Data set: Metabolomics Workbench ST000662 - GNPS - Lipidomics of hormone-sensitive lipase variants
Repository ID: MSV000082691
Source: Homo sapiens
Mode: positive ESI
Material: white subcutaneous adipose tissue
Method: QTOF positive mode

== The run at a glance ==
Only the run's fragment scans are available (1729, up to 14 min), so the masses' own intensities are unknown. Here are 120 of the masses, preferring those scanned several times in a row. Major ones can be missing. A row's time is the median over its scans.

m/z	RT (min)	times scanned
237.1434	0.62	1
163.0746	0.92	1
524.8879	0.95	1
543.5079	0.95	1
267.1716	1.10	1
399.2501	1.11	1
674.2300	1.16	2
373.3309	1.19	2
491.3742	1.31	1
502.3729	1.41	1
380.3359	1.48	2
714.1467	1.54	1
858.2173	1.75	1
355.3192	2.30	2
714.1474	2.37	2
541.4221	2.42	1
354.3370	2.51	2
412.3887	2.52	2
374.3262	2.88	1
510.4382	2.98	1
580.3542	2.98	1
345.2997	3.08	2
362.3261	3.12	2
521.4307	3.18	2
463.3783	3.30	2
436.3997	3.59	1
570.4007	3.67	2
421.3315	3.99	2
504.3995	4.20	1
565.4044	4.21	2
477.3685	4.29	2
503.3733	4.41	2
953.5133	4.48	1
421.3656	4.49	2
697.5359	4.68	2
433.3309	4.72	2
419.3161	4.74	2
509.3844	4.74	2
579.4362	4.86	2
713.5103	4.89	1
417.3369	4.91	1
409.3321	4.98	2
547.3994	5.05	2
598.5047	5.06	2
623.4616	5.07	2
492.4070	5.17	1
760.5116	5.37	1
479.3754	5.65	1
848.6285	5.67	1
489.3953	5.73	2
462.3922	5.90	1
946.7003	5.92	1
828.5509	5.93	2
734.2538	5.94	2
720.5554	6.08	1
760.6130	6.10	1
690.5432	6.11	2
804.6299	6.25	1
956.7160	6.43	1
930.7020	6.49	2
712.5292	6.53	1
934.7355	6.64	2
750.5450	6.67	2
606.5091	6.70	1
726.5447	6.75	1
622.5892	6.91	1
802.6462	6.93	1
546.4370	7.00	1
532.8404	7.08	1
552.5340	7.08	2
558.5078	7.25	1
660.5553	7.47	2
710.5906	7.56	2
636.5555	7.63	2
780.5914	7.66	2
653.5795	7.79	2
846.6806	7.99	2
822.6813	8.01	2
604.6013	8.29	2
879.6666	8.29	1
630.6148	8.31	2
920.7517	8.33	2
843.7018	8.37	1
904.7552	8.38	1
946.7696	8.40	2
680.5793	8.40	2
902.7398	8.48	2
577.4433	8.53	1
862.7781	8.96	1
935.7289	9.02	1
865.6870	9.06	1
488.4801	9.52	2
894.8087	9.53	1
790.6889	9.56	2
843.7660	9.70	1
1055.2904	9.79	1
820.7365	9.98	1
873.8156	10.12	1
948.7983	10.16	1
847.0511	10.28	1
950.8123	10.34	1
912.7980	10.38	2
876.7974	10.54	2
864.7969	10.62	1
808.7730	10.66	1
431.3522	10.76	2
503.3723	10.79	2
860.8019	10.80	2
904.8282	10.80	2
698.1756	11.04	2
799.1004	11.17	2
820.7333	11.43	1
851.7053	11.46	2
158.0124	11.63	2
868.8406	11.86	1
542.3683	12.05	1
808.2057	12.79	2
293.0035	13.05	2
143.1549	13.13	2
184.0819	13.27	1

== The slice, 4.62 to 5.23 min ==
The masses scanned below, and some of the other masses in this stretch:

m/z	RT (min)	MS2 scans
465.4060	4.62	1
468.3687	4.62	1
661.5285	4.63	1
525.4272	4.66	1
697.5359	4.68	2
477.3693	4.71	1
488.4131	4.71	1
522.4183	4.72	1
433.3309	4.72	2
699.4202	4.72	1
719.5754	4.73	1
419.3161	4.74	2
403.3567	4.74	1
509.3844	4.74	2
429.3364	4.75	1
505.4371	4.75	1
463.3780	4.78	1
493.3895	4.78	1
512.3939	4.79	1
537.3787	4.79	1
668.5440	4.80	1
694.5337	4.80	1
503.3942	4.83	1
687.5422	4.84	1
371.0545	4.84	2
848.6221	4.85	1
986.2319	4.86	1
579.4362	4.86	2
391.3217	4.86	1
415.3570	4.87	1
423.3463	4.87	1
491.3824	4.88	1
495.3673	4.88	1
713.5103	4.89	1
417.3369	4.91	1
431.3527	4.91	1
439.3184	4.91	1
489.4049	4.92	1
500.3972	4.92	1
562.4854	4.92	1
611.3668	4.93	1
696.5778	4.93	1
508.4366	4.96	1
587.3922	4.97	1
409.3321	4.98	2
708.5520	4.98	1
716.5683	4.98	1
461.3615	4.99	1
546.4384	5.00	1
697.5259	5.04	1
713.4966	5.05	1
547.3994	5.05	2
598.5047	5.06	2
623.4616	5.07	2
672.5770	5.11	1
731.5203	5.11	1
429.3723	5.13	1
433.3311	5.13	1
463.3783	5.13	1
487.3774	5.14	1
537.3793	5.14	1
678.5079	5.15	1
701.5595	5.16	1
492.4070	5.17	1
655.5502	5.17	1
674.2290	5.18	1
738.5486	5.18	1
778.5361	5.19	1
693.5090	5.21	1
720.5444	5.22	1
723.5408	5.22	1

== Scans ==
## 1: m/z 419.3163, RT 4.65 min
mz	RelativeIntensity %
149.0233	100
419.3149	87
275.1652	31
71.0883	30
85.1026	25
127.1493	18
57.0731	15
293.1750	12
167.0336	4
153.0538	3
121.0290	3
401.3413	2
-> Likely Diisononyl phthalate, CC(C)CCCCCCOC(=O)c1ccccc1C(=O)OCCCCCCC(C)C or a close isomer (C26H42O4, [M+H]+). Confidence 0.88. Likely class: Benzene and substituted derivatives.
Peak formulas, by exact mass: m/z 127.1493 C9H19+; m/z 149.0233 C8H5O3+; m/z 167.0336 C8H7O4+; m/z 275.1652 C17H23O3+ loss of C9H20O; m/z 293.1750 C17H25O4+ loss of C9H18; m/z 419.3149 precursor
Ranked candidates for C26H42O4 [M+H]+: Diisononyl phthalate, CC(C)CCCCCCOC(=O)c1ccccc1C(=O)OCCCCCCC(C)C, p=42%; Bis(3,5,5-trimethylhexyl) phthalate, CC(CCOC(=O)c1ccccc1C(=O)OCCC(C)CC(C)(C)C)CC(C)(C)C, p=8%; none of these, p=50%

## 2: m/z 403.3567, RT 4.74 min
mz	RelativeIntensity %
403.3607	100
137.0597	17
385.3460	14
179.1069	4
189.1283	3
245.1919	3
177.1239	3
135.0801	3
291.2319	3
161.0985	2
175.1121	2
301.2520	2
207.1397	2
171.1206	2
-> The ion is C27H47O2+. Confidence 0.97.
Peak formulas, by exact mass: m/z 135.0801 C9H11O+; m/z 137.0597 C8H9O2+; m/z 175.1121 C12H15O+; m/z 179.1069 C11H15O2+; m/z 189.1283 C13H17O+; m/z 207.1397 C13H19O2+ loss of C14H28; m/z 245.1919 C17H25O+ loss of C10H22O; m/z 291.2319 C19H31O2+ loss of C8H16; m/z 301.2520 C21H33O+ loss of C6H14O; m/z 385.3460 C27H45O+ loss of H2O; m/z 403.3607 precursor

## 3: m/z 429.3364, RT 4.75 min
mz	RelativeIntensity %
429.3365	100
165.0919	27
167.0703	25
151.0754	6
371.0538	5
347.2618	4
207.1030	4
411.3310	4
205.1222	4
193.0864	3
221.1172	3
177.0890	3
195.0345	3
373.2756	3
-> The ion is C28H45O3+. Confidence 0.97.
Peak formulas, by exact mass: m/z 151.0754 C9H11O2+; m/z 165.0919 C10H13O2+; m/z 167.0703 C9H11O3+; m/z 193.0864 C11H13O3+; m/z 205.1222 C13H17O2+; m/z 207.1030 C12H15O3+; m/z 221.1172 C13H17O3+; m/z 373.2756 C24H37O3+ loss of C4H8; m/z 429.3365 precursor

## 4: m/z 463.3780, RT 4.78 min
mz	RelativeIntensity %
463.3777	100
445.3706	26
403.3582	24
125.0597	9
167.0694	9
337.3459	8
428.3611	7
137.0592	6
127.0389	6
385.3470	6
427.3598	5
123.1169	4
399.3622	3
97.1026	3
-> The ion is C29H51O4+. This scan alone may not settle the call. Confidence 0.91.
Peak formulas, by exact mass: m/z 123.1169 C9H15+; m/z 125.0597 C7H9O2+; m/z 127.0389 C6H7O3+; m/z 137.0592 C8H9O2+; m/z 167.0694 C9H11O3+; m/z 337.3459 C23H45O+ loss of C6H6O3; m/z 385.3470 C27H45O+ loss of C2H6O3; m/z 399.3622 C28H47O+ loss of CH2O2 + H2O; m/z 403.3582 C27H47O2+ loss of C2H4O2; m/z 427.3598 C29H47O2+ loss of 2 H2O; m/z 445.3706 C29H49O3+ loss of H2O; m/z 463.3777 precursor

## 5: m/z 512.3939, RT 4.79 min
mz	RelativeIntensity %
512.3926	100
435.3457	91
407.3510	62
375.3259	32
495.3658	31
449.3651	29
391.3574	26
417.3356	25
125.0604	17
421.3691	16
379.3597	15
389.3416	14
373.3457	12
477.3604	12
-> Likely formula C29H50O6 ([M+NH4]+, ion C29H54NO6+). Confidence 0.94.
Peak formulas, by exact mass: m/z 125.0604 C7H9O2+; m/z 373.3457 C26H45O+ loss of C3H9NO5; m/z 375.3259 C25H43O2+ loss of C4H11NO4; m/z 379.3597 C25H47O2+ loss of C4H7NO4; m/z 389.3416 C26H45O2+ loss of C3H9NO4; m/z 391.3574 C26H47O2+ loss of C3H7NO4; m/z 407.3510 C26H47O3+ loss of C3H7NO3; m/z 417.3356 C27H45O3+; m/z 421.3691 C27H49O3+ loss of C2H5NO3; m/z 435.3457 C27H47O4+ loss of C2H7NO2; m/z 449.3651 C28H49O4+ loss of CH5NO2; m/z 477.3604 C29H49O5+ loss of H2O + NH3; m/z 495.3658 C29H51O6+ loss of NH3; m/z 512.3926 precursor

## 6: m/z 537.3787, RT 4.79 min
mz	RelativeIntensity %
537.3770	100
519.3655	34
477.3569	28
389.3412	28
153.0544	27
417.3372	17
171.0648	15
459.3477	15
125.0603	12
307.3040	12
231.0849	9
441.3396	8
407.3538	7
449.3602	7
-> Low-mass fragments fit 125.0603 C7H9O2+.

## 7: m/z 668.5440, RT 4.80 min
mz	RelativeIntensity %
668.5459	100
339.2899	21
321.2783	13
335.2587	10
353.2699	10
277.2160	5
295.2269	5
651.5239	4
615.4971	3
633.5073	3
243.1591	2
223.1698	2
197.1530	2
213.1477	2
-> Best ion formula, uncertain: C39H74NO7+.
Peak formulas, by exact mass: m/z 197.1530 C12H21O2+; m/z 213.1477 C12H21O3+; m/z 223.1698 C14H23O2+; m/z 243.1591 C13H23O4+; m/z 277.2160 C18H29O2+; m/z 295.2269 C18H31O3+; m/z 321.2783 C21H37O2+; m/z 335.2587 C21H35O3+; m/z 339.2899 C21H39O3+; m/z 353.2699 C21H37O4+; m/z 615.4971 C39H67O5+ loss of 2 H2O + NH3; m/z 633.5073 C39H69O6+ loss of H2O + NH3; m/z 651.5239 C39H71O7+ loss of NH3; m/z 668.5459 precursor

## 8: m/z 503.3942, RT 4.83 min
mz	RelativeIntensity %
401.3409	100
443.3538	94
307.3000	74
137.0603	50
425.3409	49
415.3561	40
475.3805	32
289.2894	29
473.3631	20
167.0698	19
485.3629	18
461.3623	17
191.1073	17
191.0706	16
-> Ranked ion formulas (unconfirmed): C29H51N4O3+, score 0.08.

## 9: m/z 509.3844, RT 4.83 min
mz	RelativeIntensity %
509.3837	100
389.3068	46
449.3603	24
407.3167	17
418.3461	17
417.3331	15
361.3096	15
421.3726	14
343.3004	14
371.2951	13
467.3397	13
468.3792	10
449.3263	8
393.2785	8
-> Mass differences fit C3H6 to 467.3397.

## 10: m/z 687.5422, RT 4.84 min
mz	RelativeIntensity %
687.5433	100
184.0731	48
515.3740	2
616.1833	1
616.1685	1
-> SM 33:2;O2, C38H75N2O6P, [M+H]+; sphingomyelin by its class-specific fragments.
Peak formulas, by exact mass: m/z 184.0731 C5H15NO4P+; m/z 687.5433 precursor

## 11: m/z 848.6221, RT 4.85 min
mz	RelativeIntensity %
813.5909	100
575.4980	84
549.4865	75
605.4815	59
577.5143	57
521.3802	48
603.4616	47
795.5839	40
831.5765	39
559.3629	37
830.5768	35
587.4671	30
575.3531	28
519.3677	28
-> Mass differences fit H2O + NH3 to 813.5909.

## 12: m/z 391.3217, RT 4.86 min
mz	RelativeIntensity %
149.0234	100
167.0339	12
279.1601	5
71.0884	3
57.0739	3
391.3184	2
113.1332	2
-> Likely formula C25H42O3 ([M+H]+, ion C25H43O3+).

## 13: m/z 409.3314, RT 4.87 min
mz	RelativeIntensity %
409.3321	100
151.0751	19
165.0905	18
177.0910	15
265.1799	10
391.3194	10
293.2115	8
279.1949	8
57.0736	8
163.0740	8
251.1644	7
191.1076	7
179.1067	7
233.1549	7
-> Ranked ion formulas (unconfirmed): C25H45O4+, score 0.88. Top candidate: [M+H]+ of C25H44O4. If C25H45O4+: peaks explained: 391.3194 C25H43O3+, 293.2115 C18H29O3+, 279.1949 C17H27O3+, 265.1799 C16H25O3+, 251.1644 C15H23O3+, 191.1076 C12H15O2+, 179.1067 C11H15O2+, 177.0910 C11H13O2+, 165.0905 C10H13O2+, 151.0751 C9H11O2+.

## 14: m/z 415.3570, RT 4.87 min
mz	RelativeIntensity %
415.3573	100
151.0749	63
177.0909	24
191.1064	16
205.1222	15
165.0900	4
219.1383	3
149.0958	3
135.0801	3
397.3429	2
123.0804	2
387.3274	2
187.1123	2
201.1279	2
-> The ion is C28H47O2+. Confidence 0.99.
Peak formulas, by exact mass: m/z 135.0801 C9H11O+; m/z 149.0958 C10H13O+; m/z 151.0749 C9H11O2+; m/z 177.0909 C11H13O2+; m/z 191.1064 C12H15O2+; m/z 205.1222 C13H17O2+; m/z 219.1383 C14H19O2+ loss of C14H28; m/z 415.3573 precursor

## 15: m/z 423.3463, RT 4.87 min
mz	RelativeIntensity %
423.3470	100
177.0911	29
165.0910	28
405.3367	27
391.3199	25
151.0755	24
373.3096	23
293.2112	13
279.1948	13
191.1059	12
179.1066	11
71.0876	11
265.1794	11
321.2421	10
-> Best ion formula, uncertain: C26H47O4+. Confidence 0.69.
Peak formulas, by exact mass: m/z 151.0755 C9H11O2+; m/z 165.0910 C10H13O2+; m/z 177.0911 C11H13O2+; m/z 179.1066 C11H15O2+; m/z 191.1059 C12H15O2+; m/z 265.1794 C16H25O3+ loss of C10H22O; m/z 279.1948 C17H27O3+ loss of C9H20O; m/z 293.2112 C18H29O3+ loss of C8H18O; m/z 321.2421 C20H33O3+ loss of C6H14O; m/z 373.3096 C25H41O2+; m/z 391.3199 C25H43O3+ loss of CH4O; m/z 405.3367 C26H45O3+ loss of H2O; m/z 423.3470 precursor

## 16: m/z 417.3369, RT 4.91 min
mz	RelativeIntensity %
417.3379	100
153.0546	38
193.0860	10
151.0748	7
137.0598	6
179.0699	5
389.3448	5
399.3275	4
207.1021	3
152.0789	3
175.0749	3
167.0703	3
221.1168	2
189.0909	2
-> The ion is C27H45O3+. Confidence 1.00.
Peak formulas, by exact mass: m/z 137.0598 C8H9O2+; m/z 151.0748 C9H11O2+; m/z 153.0546 C8H9O3+; m/z 167.0703 C9H11O3+; m/z 175.0749 C11H11O2+; m/z 179.0699 C10H11O3+; m/z 189.0909 C12H13O2+; m/z 193.0860 C11H13O3+; m/z 207.1021 C12H15O3+; m/z 221.1168 C13H17O3+ loss of C14H28; m/z 399.3275 C27H43O2+ loss of H2O; m/z 417.3379 precursor

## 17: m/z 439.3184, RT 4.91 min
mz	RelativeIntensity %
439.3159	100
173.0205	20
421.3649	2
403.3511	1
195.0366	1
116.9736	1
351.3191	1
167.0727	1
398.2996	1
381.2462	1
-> The ion is C27H44NaO3+. Another ion of the same compound would help confirm this. Confidence 0.98.
Peak formulas, by exact mass: m/z 173.0205 C8H6NaO3+; m/z 439.3159 precursor

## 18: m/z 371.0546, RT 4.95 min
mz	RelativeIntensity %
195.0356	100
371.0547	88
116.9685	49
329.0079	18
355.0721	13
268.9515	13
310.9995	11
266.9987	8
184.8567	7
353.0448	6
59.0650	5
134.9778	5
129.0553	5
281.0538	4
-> Likely metal adduct ion. This scan alone may not settle the call. Confidence 0.68.

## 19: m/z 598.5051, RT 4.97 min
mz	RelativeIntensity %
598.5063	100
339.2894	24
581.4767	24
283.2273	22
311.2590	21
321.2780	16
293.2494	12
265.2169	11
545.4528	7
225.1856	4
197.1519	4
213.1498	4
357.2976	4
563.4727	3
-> Mass differences fit H2O + NH3 to 563.4727.

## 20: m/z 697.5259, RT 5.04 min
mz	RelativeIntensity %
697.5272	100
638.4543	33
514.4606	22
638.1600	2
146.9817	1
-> Lipid SM 32:1;O2 (C37H75N2O6P, [M+Na]+); chains and positions are not fixed. Confidence 0.96.
Peak formulas, by exact mass: m/z 638.4543 C34H66NNaO6P+ loss of C3H9N; m/z 697.5272 precursor

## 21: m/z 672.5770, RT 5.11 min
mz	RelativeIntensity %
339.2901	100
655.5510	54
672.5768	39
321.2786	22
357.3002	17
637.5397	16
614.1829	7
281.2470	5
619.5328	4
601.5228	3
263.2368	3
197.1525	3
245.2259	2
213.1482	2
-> Best ion formula, uncertain: C39H78NO7+. Confidence 0.56.
Peak formulas, by exact mass: m/z 281.2470 C18H33O2+; m/z 321.2786 C21H37O2+; m/z 339.2901 C21H39O3+; m/z 357.3002 C21H41O4+; m/z 619.5328 C39H71O5+ loss of 2 H2O + NH3; m/z 637.5397 C39H73O6+ loss of H2O + NH3; m/z 655.5510 C39H75O7+ loss of NH3; m/z 672.5768 precursor

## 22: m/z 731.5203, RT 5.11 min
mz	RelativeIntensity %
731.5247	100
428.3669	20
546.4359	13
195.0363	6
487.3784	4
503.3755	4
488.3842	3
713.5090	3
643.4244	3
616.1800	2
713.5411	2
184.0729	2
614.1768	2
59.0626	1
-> Ranked ion formulas (unconfirmed): C42H71N2O8+, score 0.12.

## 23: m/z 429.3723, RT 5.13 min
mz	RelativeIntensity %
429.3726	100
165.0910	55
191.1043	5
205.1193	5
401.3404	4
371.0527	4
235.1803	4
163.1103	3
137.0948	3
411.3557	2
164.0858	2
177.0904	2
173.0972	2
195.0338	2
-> The ion is C29H49O2+. Confidence 0.98.
Peak formulas, by exact mass: m/z 165.0910 C10H13O2+; m/z 173.0972 C12H13O+; m/z 177.0904 C11H13O2+; m/z 401.3404 C27H45O2+ loss of C2H4; m/z 429.3726 precursor

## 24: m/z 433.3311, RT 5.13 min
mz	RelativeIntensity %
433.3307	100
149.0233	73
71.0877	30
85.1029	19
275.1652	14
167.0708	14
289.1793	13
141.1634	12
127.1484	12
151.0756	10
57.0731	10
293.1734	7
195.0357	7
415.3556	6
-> Likely formula C27H44O4 ([M+H]+, ion C27H45O4+). Confidence 0.97. Likely class: Benzene and substituted derivatives.
Peak formulas, by exact mass: m/z 127.1484 C9H19+; m/z 141.1634 C10H21+; m/z 149.0233 C8H5O3+; m/z 151.0756 C9H11O2+; m/z 167.0708 C9H11O3+; m/z 275.1652 C17H23O3+ loss of C10H22O; m/z 289.1793 C18H25O3+ loss of C9H20O; m/z 293.1734 C17H25O4+ loss of C10H20; m/z 433.3307 precursor

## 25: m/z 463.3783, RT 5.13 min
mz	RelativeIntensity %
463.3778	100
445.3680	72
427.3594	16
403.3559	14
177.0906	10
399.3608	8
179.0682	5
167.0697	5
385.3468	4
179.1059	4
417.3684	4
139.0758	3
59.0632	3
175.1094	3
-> Likely formula C29H50O4 ([M+H]+, ion C29H51O4+). Confidence 0.85.
Peak formulas, by exact mass: m/z 139.0758 C8H11O2+; m/z 167.0697 C9H11O3+; m/z 177.0906 C11H13O2+; m/z 179.1059 C11H15O2+; m/z 385.3468 C27H45O+ loss of C2H6O3; m/z 399.3608 C28H47O+ loss of CH2O2 + H2O; m/z 403.3559 C27H47O2+ loss of C2H4O2; m/z 427.3594 C29H47O2+ loss of 2 H2O; m/z 445.3680 C29H49O3+ loss of H2O; m/z 463.3778 precursor
Ranked candidates for C29H50O4 [M+H]+: CC1=C(C)C(=O)C2(CCC(C)(O)CCCC(C)CCCC(C)CCCC(C)C)OC2(C)C1=O, p=12%; Alpha-Tocospiro A, CC(=O)C1(O)C(C)=C(C)C(=O)C12CCC(C)(CCCC(C)CCCC(C)CCCC(C)C)O2, p=11%; CC1=C(CCC(C)(O)CCCC(C)CCCC(C)CCCC(C)C)C(=O)C2(C)OC2(C)C1=O, p=11%; CC(=O)C12OC(C)(CCCC(C)CCCC(C)CCCC(C)C)CCC1(O)C(=O)C(C)=C2C, p=5%; CC1=C2CCC(C)(CCCC(C)CCCC(C)CCCC(C)C)OC23OC3(C)C(C)(O)C1=O, p=3%; none of these, p=58%

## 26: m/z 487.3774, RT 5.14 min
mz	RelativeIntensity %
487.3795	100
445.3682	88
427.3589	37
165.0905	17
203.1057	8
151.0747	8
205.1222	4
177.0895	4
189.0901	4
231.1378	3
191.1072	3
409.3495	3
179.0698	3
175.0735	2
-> The ion is C31H51O4+. Confidence 0.97.
Peak formulas, by exact mass: m/z 151.0747 C9H11O2+; m/z 165.0905 C10H13O2+; m/z 189.0901 C12H13O2+; m/z 203.1057 C13H15O2+; m/z 205.1222 C13H17O2+; m/z 427.3589 C29H47O2+ loss of C2H4O2; m/z 445.3682 C29H49O3+ loss of C2H2O; m/z 487.3795 precursor

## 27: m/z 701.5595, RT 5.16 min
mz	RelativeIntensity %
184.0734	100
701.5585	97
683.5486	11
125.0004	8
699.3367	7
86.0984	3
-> Fragments are those of a sphingomyelin. Mass fits SM 34:2;O2, C39H77N2O6P, as [M+H]+.
Peak formulas, by exact mass: m/z 125.0004 C2H6O4P+; m/z 184.0734 C5H15NO4P+; m/z 683.5486 C39H76N2O5P+ loss of H2O; m/z 701.5585 precursor

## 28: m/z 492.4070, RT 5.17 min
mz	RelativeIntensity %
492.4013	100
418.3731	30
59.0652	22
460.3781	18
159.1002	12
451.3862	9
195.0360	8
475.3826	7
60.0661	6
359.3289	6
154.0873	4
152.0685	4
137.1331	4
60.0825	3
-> Mass differences fit NH3 to 475.3826. Low-mass fragments fit 154.0873 C8H12NO2+, 137.1331 C10H17+.

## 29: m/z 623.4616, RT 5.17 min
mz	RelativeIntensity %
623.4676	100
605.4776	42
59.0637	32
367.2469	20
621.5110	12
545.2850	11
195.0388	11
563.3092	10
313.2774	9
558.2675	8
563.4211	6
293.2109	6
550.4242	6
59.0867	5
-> Low-mass fragments fit 59.0867 C4H11+.

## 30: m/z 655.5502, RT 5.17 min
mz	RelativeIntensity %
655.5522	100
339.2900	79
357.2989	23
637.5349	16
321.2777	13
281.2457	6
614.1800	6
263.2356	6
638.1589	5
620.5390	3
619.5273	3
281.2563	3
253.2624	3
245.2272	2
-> Likely formula C39H74O7 ([M+H]+, ion C39H75O7+). Confidence 0.81.
Peak formulas, by exact mass: m/z 263.2356 C18H31O+; m/z 321.2777 C21H37O2+; m/z 339.2900 C21H39O3+; m/z 357.2989 C21H41O4+; m/z 619.5273 C39H71O5+ loss of 2 H2O; m/z 655.5522 precursor

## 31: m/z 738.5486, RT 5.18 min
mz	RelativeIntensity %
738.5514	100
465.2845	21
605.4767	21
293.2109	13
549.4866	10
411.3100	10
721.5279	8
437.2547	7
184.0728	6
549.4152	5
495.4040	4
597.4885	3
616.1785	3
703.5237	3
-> Mass differences fit NH3 to 721.5279. Ranked ion formulas (unconfirmed): C42H76NO9+, score 0.62. Top candidate: [M+H]+ of C42H75NO9. If C42H76NO9+: assigned ions: 721.5279 C42H73O9+, 605.4767 C37H65O6+, 597.4885 C39H65O4+, 549.4866 C35H65O4+, 549.4152 C33H57O6+, 495.4040 C30H55O5+, 465.2845 C26H41O7+, 437.2547 C24H37O7+, 411.3100 C24H43O5+, 293.2109 C18H29O3+.

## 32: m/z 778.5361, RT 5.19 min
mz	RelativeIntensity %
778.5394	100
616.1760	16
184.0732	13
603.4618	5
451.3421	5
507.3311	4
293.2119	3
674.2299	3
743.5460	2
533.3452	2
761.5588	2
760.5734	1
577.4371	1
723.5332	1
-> Level 3: PC 36:6 | C44H76NO8P | [M+H]+.
Peak formulas, by exact mass: m/z 184.0732 C5H15NO4P+; m/z 293.2119 C18H29O3+; m/z 451.3421 C27H47O5+; m/z 577.4371 C35H62O4P+; m/z 723.5332 C42H76O7P+ loss of C2HNO; m/z 778.5394 precursor

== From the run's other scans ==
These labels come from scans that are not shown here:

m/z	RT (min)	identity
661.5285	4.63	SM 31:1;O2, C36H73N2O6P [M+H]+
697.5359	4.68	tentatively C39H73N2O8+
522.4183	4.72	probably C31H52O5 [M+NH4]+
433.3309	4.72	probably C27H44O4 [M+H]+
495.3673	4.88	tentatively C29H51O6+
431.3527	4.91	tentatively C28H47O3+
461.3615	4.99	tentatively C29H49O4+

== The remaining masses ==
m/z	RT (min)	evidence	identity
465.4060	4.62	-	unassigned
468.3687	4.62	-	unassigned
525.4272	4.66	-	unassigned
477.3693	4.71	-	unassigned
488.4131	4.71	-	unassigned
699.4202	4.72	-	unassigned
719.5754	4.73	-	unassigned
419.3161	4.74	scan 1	likely Diisononyl phthalate or an isomer, C26H42O4 [M+H]+, usually a lab contaminant
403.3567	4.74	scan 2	C27H47O2+
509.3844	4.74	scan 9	unassigned
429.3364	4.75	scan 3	C28H45O3+
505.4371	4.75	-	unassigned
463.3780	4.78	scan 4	probably C29H51O4+
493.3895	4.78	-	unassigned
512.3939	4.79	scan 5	probably C29H50O6 [M+NH4]+
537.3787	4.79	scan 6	unassigned
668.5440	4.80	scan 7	tentatively C39H74NO7+
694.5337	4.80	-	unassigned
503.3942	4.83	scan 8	unassigned
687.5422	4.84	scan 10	SM 33:2;O2, C38H75N2O6P [M+H]+
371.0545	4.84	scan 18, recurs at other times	probably a metal adduct ion (perhaps background, or a peak's tail)
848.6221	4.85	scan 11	unassigned
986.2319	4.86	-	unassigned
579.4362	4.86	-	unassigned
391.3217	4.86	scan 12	probably C25H42O3 [M+H]+
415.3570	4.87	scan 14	C28H47O2+
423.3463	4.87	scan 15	tentatively C26H47O4+
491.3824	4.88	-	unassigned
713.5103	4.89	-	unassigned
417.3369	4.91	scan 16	C27H45O3+
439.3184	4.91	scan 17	probably C27H44NaO3+
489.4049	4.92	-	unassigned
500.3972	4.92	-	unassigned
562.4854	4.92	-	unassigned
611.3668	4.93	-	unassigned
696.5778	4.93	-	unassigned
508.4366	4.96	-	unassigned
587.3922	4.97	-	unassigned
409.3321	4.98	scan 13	unassigned
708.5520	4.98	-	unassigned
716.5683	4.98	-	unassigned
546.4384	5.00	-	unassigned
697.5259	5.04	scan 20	SM 32:1;O2, C37H75N2O6P [M+Na]+
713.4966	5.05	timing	probably [M+K]+ of the molecule that gives 697.5259 (SM 32:1;O2)
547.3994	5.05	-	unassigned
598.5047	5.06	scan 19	unassigned
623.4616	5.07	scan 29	unassigned
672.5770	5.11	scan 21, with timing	probably [M+NH4]+ of the molecule that gives 655.5502 (C39H74O7)
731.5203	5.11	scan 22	unassigned
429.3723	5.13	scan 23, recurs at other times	C29H49O2+ (perhaps background, or a peak's tail)
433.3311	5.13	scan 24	probably C27H44O4 [M+H]+
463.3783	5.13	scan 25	probably C29H50O4 [M+H]+
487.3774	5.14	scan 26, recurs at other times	C31H51O4+ (perhaps background, or a peak's tail)
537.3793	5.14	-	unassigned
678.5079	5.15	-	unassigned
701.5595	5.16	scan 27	SM 34:2;O2, C39H77N2O6P [M+H]+
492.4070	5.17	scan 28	unassigned
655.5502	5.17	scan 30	probably C39H74O7 [M+H]+
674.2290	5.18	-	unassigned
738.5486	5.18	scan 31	unassigned
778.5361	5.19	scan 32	PC 36:6, C44H76NO8P [M+H]+
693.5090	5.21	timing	probably [M+K]+ of the molecule that gives 655.5502 (C39H74O7)
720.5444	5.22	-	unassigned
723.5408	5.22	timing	probably [M+Na]+ of the molecule that gives 701.5595 (SM 34:2;O2)

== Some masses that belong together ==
- At 5.04 min, 2 masses probably come from one molecule, SM 32:1;O2 (C37H75N2O6P): 697.5259 [M+Na]+ and 713.4966 [M+K]+.
- At 5.16 min, 2 masses probably come from one molecule, SM 34:2;O2 (C39H77N2O6P): 701.5595 [M+H]+ and 723.5408 [M+Na]+.
- At 5.17 min, 3 masses probably come from one molecule, C39H74O7: 655.5502 [M+H]+, 672.5770 [M+NH4]+ and 693.5090 [M+K]+.